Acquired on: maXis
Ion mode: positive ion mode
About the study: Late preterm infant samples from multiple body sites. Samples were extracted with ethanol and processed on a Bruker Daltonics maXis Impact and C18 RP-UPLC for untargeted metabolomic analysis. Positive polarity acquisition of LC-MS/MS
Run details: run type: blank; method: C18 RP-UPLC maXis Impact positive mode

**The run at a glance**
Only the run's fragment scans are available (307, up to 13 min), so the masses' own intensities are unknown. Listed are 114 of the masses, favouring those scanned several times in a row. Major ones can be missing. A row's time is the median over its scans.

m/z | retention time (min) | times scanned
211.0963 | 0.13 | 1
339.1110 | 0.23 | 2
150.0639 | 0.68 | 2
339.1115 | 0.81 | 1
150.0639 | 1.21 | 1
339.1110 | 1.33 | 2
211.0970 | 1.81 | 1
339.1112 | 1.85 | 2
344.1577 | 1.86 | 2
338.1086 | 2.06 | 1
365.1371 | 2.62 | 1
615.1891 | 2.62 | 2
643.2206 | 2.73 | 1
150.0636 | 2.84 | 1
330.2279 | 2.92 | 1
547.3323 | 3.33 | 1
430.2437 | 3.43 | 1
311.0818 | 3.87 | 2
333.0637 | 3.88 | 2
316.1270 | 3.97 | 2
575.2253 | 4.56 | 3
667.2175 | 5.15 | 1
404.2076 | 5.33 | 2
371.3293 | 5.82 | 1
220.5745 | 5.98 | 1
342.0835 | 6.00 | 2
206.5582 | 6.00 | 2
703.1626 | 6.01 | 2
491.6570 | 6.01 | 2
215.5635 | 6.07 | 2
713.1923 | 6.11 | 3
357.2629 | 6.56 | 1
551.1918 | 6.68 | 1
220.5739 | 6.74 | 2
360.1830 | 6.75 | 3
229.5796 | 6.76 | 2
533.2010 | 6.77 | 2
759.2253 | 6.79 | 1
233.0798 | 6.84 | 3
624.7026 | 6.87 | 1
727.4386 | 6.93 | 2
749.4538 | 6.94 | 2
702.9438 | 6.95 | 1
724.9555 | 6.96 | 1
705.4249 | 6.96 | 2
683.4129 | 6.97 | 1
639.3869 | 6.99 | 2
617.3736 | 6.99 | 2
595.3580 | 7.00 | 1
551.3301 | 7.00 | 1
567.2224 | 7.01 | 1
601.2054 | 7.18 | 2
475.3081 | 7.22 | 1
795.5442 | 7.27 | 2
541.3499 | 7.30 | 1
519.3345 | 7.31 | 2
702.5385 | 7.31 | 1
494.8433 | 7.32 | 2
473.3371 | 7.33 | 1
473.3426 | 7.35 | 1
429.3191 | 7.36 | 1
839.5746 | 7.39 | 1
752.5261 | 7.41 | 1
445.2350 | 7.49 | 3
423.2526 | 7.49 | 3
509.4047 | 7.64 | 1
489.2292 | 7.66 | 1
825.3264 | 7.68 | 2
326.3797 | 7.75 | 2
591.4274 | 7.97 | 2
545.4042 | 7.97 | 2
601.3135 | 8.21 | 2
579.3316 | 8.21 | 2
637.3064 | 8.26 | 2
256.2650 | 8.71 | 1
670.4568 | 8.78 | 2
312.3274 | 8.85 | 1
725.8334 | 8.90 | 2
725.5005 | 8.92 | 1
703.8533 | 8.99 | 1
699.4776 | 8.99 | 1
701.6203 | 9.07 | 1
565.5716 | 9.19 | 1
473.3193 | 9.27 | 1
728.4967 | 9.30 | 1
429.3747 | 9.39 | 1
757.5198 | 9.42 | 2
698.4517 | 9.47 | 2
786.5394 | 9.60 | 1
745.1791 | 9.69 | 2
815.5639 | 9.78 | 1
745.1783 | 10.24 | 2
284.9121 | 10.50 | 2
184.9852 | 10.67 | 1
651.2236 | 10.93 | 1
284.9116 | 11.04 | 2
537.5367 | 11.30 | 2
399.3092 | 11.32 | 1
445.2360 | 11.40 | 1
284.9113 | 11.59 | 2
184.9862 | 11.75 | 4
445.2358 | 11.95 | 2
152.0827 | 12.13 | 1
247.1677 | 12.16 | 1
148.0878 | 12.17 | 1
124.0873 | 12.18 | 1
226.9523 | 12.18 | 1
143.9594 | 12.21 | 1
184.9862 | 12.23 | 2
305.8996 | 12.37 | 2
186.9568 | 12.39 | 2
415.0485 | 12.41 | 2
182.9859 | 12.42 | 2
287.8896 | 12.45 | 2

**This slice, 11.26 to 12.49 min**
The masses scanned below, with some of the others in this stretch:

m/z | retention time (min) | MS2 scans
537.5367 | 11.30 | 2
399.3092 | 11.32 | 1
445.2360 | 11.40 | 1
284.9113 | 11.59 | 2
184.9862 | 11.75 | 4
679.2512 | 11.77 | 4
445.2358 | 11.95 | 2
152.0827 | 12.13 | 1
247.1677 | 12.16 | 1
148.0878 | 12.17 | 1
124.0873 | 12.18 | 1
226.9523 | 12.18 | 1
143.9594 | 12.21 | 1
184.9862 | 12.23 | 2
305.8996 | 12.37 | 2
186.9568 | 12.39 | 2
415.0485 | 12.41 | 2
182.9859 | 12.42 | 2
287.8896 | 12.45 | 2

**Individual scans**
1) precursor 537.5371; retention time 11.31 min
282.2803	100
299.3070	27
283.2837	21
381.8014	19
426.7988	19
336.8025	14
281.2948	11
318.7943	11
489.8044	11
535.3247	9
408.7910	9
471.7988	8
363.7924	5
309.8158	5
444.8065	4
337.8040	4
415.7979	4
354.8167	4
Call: [M+H]+ of C34H68N2O2; a weak lead is N-[2-(hexadecanoylamino)ethyl]hexadecanamide, CCCCCCCCCCCCCCCC(=O)NCCNC(=O)CCCCCCCCCCCCCCC or something close to it. Likely class: Fatty Acyls.
Assigned peaks: 299.3070 C18H39N2O+ | 282.2803 C18H36NO+ | 281.2948 C18H37N2+

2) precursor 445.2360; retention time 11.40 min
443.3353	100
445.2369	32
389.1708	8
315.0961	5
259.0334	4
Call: Ion formula probably C20H39NaO7P+. A better scan would help confirm this. Some main peaks are unassigned, so the spectrum may be mixed.

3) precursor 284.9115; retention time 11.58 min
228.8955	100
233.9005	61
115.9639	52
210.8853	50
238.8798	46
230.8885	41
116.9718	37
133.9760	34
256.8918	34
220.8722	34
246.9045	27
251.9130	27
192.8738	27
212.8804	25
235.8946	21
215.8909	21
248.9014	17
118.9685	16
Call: Reads as inorganic or metal-containing ion.

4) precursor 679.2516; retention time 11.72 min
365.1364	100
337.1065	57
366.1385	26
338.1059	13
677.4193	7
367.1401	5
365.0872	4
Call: Formula candidates: C40H39O10+ 0.15.

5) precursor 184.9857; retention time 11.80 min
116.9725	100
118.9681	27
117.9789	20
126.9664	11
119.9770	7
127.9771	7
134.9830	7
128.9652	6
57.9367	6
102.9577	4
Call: Reads as inorganic or metal-containing ion.

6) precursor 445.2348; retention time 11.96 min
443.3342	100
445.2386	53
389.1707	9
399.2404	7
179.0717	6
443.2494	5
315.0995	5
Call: Ion formula probably C20H39NaO7P+. A better scan would help confirm this. Some main peaks are unassigned, so the spectrum may be mixed.

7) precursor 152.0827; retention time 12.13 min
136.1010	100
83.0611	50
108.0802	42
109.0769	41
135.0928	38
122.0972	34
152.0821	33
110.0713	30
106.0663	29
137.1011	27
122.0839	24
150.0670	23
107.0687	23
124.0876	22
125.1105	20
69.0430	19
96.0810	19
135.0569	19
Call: Ion formula probably C7H10N3O+. A better scan would help confirm this.

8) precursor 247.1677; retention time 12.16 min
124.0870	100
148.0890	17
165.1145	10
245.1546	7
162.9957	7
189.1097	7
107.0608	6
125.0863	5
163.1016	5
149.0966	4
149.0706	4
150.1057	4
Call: Ion formula probably C12H19N6+.
Assigned peaks: 165.1145 C8H13N4+ loss of C4H6N2 | 148.0890 C8H10N3+ loss of C4H9N3 | 124.0870 C6H10N3+ | 107.0608 C6H7N2+

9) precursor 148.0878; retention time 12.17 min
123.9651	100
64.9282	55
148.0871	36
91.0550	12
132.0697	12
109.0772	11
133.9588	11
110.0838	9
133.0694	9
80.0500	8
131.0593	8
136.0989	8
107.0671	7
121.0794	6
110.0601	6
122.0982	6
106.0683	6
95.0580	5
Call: Ion formula probably C8H10N3+. May be an in-source fragment. Some main peaks are unassigned, so the spectrum may be mixed.

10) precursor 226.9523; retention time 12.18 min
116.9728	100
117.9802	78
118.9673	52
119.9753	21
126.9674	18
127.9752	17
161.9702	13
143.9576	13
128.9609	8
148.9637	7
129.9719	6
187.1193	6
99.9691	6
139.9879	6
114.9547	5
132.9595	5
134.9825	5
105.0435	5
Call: Reads as salt cluster ion.

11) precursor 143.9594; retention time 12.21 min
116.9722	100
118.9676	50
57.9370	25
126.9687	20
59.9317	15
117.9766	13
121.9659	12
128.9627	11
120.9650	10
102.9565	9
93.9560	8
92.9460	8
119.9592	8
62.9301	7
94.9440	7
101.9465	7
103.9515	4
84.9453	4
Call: Reads as inorganic or metal-containing ion.

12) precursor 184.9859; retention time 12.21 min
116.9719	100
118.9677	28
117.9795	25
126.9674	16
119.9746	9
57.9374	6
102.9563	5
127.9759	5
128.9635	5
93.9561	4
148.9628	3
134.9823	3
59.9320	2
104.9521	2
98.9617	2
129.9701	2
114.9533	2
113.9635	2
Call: Reads as inorganic or metal-containing ion.

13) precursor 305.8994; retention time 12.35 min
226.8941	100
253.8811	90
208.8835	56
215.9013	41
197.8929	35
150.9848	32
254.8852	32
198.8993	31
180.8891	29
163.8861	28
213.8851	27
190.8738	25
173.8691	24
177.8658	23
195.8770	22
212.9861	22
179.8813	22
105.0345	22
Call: Reads as inorganic or metal-containing ion.

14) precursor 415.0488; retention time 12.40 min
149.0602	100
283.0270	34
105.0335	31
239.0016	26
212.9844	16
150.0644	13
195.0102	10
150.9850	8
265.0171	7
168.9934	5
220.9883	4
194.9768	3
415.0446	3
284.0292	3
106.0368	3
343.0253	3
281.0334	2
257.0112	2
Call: Formula candidates: C18H17ClN2NaO4S+ 0.10.

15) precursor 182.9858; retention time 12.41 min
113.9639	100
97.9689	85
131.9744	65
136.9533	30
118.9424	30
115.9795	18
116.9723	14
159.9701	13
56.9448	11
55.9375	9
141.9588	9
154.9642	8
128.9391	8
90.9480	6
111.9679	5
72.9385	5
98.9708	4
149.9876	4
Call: Reads as inorganic or metal-containing ion.

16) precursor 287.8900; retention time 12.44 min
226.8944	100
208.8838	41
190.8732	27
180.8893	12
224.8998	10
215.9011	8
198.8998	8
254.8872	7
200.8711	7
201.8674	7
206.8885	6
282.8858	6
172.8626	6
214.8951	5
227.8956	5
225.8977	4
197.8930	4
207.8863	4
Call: Reads as inorganic or metal-containing ion.

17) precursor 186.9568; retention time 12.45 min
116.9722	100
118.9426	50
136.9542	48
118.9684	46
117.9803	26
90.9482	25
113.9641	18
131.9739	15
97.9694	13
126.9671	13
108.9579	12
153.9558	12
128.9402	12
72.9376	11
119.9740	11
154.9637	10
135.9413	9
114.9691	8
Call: Reads as inorganic or metal-containing ion.

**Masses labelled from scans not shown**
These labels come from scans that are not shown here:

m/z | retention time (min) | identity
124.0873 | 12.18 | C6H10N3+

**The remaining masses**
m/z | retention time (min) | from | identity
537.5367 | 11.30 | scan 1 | tentatively N-[2-(hexadecanoylamino)ethyl]hexadecanamide or an isomer, C34H68N2O2 [M+H]+, usually a lab contaminant
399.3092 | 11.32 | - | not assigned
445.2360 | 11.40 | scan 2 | tentatively C20H39NaO7P+ (the spectrum may be mixed)
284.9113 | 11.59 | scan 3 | probably an inorganic or metal-containing ion
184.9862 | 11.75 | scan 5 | probably an inorganic or metal-containing ion
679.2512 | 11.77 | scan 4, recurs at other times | not assigned (perhaps background, or a peak's tail)
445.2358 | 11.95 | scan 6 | tentatively C20H39NaO7P+ (the spectrum may be mixed)
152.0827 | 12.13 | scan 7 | tentatively C7H10N3O+
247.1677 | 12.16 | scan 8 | tentatively C12H19N6+
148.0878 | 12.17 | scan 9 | tentatively C8H10N3+ (the spectrum may be mixed)
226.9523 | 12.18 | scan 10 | probably a salt cluster ion
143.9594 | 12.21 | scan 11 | probably an inorganic or metal-containing ion
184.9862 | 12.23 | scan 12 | probably an inorganic or metal-containing ion
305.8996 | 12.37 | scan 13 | probably an inorganic or metal-containing ion
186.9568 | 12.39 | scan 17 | probably an inorganic or metal-containing ion
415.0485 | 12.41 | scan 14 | not assigned
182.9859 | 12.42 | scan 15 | probably an inorganic or metal-containing ion
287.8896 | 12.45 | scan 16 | probably an inorganic or metal-containing ion